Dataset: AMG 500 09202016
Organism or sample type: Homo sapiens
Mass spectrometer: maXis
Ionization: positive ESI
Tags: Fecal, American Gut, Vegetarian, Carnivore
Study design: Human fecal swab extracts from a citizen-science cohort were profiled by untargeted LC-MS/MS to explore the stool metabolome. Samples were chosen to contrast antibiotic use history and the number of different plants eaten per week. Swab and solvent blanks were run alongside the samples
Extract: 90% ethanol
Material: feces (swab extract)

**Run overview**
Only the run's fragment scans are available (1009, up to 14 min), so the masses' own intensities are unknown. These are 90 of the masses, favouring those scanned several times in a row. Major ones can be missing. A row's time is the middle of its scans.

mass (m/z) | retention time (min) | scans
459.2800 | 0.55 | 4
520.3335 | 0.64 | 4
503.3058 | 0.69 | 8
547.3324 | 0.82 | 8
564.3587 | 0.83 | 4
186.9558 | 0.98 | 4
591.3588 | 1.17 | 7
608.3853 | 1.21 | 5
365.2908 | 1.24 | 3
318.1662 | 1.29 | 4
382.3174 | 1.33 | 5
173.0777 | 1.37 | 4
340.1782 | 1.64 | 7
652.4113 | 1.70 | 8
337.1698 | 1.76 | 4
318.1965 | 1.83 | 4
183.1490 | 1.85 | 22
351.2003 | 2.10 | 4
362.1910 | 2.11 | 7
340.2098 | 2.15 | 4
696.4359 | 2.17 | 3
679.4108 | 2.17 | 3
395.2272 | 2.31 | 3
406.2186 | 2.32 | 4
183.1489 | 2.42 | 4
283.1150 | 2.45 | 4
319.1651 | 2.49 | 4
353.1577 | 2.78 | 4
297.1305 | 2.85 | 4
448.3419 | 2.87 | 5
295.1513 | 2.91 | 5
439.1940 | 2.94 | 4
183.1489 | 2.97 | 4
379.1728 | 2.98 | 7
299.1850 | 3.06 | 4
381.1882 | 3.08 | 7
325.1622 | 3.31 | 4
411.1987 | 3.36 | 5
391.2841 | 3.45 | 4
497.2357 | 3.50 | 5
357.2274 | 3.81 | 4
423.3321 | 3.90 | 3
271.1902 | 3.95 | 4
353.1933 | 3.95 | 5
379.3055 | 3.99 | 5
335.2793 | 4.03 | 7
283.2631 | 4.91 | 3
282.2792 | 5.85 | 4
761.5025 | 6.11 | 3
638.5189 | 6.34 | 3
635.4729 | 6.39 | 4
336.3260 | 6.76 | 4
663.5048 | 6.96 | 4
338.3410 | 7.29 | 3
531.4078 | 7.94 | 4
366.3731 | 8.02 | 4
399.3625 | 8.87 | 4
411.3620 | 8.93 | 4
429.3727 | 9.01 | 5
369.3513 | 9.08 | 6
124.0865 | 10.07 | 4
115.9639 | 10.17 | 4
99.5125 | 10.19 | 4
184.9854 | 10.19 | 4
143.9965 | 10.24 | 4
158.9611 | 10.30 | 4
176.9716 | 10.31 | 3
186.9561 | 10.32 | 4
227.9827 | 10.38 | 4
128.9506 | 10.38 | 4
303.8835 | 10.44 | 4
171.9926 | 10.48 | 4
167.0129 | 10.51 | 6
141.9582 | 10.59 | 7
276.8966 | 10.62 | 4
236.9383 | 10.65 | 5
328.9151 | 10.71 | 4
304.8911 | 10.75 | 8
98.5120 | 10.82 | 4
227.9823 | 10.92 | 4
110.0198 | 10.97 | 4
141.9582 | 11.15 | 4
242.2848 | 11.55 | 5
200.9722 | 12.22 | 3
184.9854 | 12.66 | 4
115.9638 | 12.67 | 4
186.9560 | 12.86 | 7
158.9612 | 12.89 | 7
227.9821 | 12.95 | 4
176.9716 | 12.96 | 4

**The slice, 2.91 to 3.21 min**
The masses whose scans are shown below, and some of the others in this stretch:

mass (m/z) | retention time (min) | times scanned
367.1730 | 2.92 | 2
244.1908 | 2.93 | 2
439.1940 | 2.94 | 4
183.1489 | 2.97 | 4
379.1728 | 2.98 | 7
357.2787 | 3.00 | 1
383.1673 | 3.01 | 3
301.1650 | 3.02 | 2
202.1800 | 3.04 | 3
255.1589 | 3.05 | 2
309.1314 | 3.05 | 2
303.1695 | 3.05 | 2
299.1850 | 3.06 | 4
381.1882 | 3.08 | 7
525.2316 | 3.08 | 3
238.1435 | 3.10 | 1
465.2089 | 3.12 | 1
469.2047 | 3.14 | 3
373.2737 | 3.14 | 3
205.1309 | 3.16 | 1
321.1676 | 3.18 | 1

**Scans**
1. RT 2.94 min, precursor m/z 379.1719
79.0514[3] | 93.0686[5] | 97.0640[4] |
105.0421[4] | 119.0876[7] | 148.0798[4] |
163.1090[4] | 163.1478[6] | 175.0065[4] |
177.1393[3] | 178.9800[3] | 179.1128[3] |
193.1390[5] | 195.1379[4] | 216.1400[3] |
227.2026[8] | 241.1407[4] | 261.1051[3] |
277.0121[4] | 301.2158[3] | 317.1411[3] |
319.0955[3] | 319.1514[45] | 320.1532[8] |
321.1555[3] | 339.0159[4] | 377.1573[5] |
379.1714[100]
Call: Best ion formula, uncertain: C18H28NaO7+. (p = 0.80).
Peak assignments: 97.0640: C6H9O+; 163.1090: C9H16NaO+; 163.1478: C12H19+; 195.1379: C12H19O2+; 241.1407: C11H22NaO4+; 319.1514: C16H24NaO5+ loss of C2H4O2; 379.1714: C18H28NaO7+ precursor

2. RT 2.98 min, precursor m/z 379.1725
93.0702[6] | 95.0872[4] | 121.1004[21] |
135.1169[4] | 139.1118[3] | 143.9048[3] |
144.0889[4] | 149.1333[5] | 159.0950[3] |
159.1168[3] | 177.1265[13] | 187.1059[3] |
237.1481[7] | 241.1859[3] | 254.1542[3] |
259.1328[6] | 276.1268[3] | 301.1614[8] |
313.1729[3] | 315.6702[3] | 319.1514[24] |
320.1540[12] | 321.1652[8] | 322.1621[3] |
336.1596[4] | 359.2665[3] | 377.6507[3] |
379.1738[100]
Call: Ion formula C18H28NaO7+; adduct and structure open. (p = 0.92).
Peak assignments: 93.0702: C7H9+; 121.1004: C9H13+; 135.1169: C10H15+; 139.1118: C9H15O+; 159.1168: C12H15+; 177.1265: C12H17O+; 237.1481: C14H21O3+; 259.1328: C16H19O3+; 319.1514: C16H24NaO5+ loss of C2H4O2; 321.1652: C16H26NaO5+ loss of C2H2O2; 379.1738: C18H28NaO7+ precursor

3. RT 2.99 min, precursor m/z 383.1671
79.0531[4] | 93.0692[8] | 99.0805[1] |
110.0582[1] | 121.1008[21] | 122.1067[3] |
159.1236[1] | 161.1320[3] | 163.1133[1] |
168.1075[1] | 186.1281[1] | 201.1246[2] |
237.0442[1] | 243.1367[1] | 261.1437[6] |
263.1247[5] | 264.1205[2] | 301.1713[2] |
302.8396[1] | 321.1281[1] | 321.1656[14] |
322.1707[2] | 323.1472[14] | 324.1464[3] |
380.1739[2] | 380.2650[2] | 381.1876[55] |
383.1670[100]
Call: C17H28NaO8+; most likely C17H28O8 as [M+Na]+. No structure assigned.

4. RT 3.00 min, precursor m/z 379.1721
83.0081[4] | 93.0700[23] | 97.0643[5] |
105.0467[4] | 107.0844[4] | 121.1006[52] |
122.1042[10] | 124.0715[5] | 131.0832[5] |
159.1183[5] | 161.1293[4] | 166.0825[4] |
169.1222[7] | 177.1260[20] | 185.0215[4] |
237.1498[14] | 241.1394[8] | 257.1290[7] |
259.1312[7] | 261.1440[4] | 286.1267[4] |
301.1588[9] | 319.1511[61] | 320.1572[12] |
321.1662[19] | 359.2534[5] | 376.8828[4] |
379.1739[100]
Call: C18H28NaO7+; most likely C18H28O7 as [M+Na]+. No structure assigned. (p = 0.95). Class: Carboxylic acids and derivatives.
Peak assignments: 93.0700: C7H9+; 97.0643: C6H9O+; 107.0844: C8H11+; 121.1006: C9H13+; 169.1222: C10H17O2+; 177.1260: C12H17O+; 241.1394: C11H22NaO4+; 259.1312: C16H19O3+; 319.1511: C16H24NaO5+ loss of C2H4O2; 321.1662: C16H26NaO5+ loss of C2H2O2; 379.1739: C18H28NaO7+ precursor

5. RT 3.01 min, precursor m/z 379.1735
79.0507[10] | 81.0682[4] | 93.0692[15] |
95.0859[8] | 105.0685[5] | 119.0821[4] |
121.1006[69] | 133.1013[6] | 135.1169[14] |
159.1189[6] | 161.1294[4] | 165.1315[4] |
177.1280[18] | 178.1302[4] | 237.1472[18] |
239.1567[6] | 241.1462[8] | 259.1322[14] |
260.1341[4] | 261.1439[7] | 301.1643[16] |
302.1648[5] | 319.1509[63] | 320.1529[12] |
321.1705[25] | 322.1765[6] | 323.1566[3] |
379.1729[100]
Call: C18H28NaO7+; most likely C18H28O7 as [M+Na]+. No structure assigned. (p = 0.96). Class: Carboxylic acids and derivatives.
Peak assignments: 93.0692: C7H9+; 95.0859: C7H11+; 121.1006: C9H13+; 133.1013: C10H13+; 135.1169: C10H15+; 237.1472: C14H21O3+; 259.1322: C16H19O3+; 301.1643: C15H25O6+ loss of C3H3NaO; 319.1509: C16H24NaO5+ loss of C2H4O2; 379.1729: C18H28NaO7+ precursor

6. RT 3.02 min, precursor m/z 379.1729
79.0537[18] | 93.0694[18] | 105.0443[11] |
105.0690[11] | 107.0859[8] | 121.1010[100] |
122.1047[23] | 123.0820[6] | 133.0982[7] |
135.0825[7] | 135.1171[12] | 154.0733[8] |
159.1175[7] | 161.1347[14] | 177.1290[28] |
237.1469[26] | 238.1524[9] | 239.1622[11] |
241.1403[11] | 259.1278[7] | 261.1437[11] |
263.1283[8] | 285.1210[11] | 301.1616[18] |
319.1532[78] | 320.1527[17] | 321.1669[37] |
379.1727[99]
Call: C18H28NaO7+; most likely C18H28O7 as [M+Na]+. No structure assigned. (p = 0.96). Class: Carboxylic acids and derivatives.
Peak assignments: 79.0537: C6H7+; 93.0694: C7H9+; 105.0690: C8H9+; 107.0859: C8H11+; 121.1010: C9H13+; 135.1171: C10H15+; 237.1469: C14H21O3+; 239.1622: C12H24NaO3+; 241.1403: C11H22NaO4+; 263.1283: C15H19O4+; 319.1532: C18H23O5+; 321.1669: C16H26NaO5+ loss of C2H2O2; 379.1727: C18H28NaO7+ precursor

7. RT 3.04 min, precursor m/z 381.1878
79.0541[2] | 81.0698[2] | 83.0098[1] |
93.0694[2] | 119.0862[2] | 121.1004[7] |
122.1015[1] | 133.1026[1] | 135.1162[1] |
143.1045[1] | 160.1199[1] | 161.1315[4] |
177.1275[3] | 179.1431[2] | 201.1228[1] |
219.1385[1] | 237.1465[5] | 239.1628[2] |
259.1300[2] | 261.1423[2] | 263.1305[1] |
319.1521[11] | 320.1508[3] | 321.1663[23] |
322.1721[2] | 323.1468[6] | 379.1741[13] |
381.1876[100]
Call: C18H30NaO7+; most likely C18H30O7 as [M+Na]+. No structure assigned. (p = 0.98).
Peak assignments: 79.0541: C6H7+; 81.0698: C6H9+; 83.0098: C2H4NaO2+; 93.0694: C7H9+; 119.0862: C9H11+; 121.1004: C9H13+; 135.1162: C10H15+; 161.1315: C12H17+; 177.1275: C12H17O+; 179.1431: C12H19O+; 237.1465: C12H22NaO3+; 239.1628: C14H23O3+; 259.1300: C14H20NaO3+; 321.1663: C16H26NaO5+ loss of C2H4O2; 381.1876: C18H30NaO7+ precursor
Structure candidates for C18H30O7 [M+Na]+, most likely first: 2-[6-(2,4-diacetyloxybutyl)-3-methyloxan-2-yl]ethyl acetate, CC(=O)OCCC(CC1CCC(C)C(CCOC(C)=O)O1)OC(C)=O (0.16); something else (0.84)

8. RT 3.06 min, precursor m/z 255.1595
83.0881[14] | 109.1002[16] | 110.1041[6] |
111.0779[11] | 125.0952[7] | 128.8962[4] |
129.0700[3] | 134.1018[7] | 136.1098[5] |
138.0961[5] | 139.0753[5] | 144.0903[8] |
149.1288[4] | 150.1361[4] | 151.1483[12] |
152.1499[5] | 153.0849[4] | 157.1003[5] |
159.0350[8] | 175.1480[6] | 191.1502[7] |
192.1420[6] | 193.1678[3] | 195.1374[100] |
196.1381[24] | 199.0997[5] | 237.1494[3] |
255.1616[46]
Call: Best ion formula, uncertain: C14H23O4+. (p = 0.50).
Peak assignments: 109.1002: C8H13+; 125.0952: C8H13O+; 139.0753: C8H11O2+; 151.1483: C11H19+; 157.1003: C12H13+; 175.1480: C13H19+ loss of CH4O4; 195.1374: C12H19O2+ loss of C2H4O2
Structure candidates for C14H22O4 [M+H]+, most likely first: methyl 2,3,5-triethyl-4,6-dioxocyclohexane-1-carboxylate, CCC1C(=O)C(CC)C(CC)C(C(=O)OC)C1=O (0.04); methyl 3-(4-acetyloxy-1-bicyclo[2.2.2]octanyl)propanoate, COC(=O)CCC12CCC(OC(C)=O)(CC1)CC2 (0.04); acetyl 2-(2,2-dimethylpropanoyl)cyclohexane-1-carboxylate, CC(=O)OC(=O)C1CCCCC1C(=O)C(C)(C)C (0.03); something else (0.89)

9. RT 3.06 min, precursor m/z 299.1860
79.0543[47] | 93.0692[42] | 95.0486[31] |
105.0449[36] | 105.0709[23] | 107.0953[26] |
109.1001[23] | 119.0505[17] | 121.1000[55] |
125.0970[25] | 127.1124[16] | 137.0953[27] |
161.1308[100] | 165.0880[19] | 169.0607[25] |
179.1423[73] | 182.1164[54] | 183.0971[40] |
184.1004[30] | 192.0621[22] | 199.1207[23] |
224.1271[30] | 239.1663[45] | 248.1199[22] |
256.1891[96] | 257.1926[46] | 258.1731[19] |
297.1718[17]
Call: Best ion formula, uncertain: C16H27O5+. This scan alone may not settle the call.

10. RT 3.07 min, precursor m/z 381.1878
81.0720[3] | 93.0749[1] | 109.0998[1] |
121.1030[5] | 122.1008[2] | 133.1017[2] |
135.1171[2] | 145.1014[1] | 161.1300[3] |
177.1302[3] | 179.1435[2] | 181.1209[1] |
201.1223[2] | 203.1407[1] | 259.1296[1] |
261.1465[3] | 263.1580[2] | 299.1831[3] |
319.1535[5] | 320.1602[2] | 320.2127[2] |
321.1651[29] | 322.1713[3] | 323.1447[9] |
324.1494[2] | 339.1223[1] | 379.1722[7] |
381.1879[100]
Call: C18H30NaO7+; most likely C18H30O7 as [M+Na]+. No structure assigned. (p = 0.93).
Peak assignments: 133.1017: C10H13+; 135.1171: C10H15+; 145.1014: C11H13+; 179.1435: C12H19O+; 181.1209: C11H17O2+; 203.1407: C12H20NaO+; 259.1296: C14H20NaO3+; 261.1465: C14H22NaO3+; 321.1651: C16H26NaO5+ loss of C2H4O2; 323.1447: C15H24NaO6+ loss of C3H6O; 381.1879: C18H30NaO7+ precursor
Structure candidates for C18H30O7 [M+Na]+, most likely first: 2-[6-(2,4-diacetyloxybutyl)-3-methyloxan-2-yl]ethyl acetate, CC(=O)OCCC(CC1CCC(C)C(CCOC(C)=O)O1)OC(C)=O (0.18); something else (0.82)

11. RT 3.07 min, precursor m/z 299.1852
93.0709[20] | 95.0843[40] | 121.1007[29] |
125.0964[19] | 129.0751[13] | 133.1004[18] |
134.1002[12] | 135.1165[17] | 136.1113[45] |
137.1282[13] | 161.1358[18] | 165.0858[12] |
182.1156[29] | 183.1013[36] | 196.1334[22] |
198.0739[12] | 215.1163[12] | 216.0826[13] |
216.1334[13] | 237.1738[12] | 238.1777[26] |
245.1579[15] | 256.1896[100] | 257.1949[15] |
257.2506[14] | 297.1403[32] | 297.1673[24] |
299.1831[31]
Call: Best ion formula, uncertain: C16H27O5+. Some main peaks are unassigned, so the spectrum may be mixed.

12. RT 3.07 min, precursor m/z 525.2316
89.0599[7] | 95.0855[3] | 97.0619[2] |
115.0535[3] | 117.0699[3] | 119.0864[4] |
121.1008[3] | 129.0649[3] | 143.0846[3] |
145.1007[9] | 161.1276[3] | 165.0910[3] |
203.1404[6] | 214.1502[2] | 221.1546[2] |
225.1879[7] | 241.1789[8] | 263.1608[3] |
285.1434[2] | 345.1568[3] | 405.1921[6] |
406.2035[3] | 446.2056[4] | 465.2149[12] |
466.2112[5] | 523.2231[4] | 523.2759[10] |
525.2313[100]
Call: Best ion formula, uncertain: C24H38NaO11+. This scan alone may not settle the call.

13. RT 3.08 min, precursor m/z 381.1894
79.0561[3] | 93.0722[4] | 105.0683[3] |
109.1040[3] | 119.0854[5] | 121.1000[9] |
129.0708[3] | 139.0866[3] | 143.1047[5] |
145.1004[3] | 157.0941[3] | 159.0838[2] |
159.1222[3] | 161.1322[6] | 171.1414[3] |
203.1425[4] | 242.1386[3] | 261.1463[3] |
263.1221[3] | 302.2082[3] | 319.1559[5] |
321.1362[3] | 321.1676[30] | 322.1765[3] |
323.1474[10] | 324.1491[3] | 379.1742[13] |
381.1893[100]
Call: Best ion formula, uncertain: C18H30NaO7+. This scan alone may not settle the call. (p = 0.79).
Peak assignments: 119.0854: C9H11+; 121.1000: C9H13+; 145.1004: C11H13+; 161.1322: C12H17+; 203.1425: C14H19O+; 261.1463: C14H22NaO3+; 322.1765: C18H26O5+•; 381.1893: C18H30NaO7+ precursor

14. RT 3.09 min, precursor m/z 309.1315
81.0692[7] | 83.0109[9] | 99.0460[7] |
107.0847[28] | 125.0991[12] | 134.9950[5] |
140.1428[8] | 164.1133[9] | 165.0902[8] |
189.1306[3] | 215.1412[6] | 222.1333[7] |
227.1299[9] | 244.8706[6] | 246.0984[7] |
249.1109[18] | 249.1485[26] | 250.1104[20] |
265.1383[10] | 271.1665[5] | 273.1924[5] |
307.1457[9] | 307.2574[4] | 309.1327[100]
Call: Losses from the precursor: C2H4O2 to 249.1109. By mass alone: 107.0847 C8H11+, 81.0692 C6H9+. No confident formula. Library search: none.

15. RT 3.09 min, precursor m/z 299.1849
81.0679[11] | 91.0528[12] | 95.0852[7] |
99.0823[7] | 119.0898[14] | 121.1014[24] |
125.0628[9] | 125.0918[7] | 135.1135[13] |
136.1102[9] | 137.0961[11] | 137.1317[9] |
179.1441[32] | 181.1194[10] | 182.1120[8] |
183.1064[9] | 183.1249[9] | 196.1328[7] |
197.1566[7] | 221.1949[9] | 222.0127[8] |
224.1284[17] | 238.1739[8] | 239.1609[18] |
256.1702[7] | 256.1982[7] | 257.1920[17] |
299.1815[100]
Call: Losses from the precursor: C6H10O5 to 137.1317. By mass alone: 137.1317 C10H17+, 137.0961 C9H13O+, 121.1014 C9H13+, 95.0852 C7H11+. No confident formula. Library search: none.

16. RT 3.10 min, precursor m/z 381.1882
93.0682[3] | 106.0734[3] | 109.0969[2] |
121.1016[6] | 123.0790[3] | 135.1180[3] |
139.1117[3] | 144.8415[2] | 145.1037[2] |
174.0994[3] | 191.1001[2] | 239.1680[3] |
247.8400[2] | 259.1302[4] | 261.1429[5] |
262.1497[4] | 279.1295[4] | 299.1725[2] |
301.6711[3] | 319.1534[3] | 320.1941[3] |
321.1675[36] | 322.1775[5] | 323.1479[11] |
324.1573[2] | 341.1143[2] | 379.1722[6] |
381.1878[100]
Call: Best ion formula, uncertain: C18H30NaO7+. (p = 0.53).
Peak assignments: 121.1016: C9H13+; 139.1117: C9H15O+; 259.1302: C14H20NaO3+; 321.1675: C16H26NaO5+ loss of C2H4O2; 322.1775: C18H26O5+•; 381.1878: C18H30NaO7+ precursor

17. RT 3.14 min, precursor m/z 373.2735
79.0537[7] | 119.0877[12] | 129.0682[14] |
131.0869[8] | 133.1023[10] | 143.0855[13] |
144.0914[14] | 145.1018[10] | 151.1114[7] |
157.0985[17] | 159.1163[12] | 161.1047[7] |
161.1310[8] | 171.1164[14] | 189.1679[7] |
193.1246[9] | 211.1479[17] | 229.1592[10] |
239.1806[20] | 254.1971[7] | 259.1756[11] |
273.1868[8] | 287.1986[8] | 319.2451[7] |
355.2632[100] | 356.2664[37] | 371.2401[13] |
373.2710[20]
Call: Ion formula C24H37O3+; adduct and structure open. (p = 1.00). Class: Steroids and steroid derivatives.
Peak assignments: 79.0537: C6H7+; 143.0855: C11H11+; 145.1018: C11H13+; 151.1114: C10H15O+; 159.1163: C12H15+; 171.1164: C13H15+; 211.1479: C16H19+; 229.1592: C16H21O+; 287.1986: C19H27O2+ loss of C5H10O; 355.2632: C24H35O2+ loss of H2O; 373.2710: C24H37O3+ precursor

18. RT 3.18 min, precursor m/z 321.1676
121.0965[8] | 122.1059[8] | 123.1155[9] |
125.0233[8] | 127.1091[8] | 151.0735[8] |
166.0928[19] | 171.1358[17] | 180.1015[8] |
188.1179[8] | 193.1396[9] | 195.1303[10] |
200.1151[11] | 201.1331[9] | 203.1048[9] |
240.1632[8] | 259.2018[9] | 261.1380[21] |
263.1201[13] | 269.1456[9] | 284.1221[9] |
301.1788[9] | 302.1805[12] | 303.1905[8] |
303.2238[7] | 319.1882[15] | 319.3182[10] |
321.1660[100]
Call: Best ion formula, uncertain: C16H26NaO5+. This scan alone may not settle the call. Some main peaks are unassigned, so the spectrum may be mixed.

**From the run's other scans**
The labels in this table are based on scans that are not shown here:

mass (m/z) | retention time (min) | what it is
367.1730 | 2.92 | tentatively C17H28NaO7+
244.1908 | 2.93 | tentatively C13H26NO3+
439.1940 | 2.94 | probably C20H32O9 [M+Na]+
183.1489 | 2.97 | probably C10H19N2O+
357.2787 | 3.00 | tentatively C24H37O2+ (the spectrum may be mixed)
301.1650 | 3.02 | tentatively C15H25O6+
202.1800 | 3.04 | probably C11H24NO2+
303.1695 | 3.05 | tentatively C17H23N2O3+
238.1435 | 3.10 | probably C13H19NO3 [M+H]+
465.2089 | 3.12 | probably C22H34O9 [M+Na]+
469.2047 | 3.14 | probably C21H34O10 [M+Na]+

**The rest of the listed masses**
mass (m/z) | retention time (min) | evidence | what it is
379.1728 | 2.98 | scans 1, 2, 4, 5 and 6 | probably C18H28O7 [M+Na]+
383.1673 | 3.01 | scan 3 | probably C17H28O8 [M+Na]+
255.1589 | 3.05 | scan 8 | tentatively C14H23O4+
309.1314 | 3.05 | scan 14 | unlabelled
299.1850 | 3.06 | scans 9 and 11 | tentatively C16H27O5+
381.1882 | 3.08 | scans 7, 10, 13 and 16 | probably C18H30O7 [M+Na]+
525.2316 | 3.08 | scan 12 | tentatively C24H38NaO11+
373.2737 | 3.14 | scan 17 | C24H37O3+
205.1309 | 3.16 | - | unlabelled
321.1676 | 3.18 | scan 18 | tentatively C16H26NaO5+ (the spectrum may be mixed)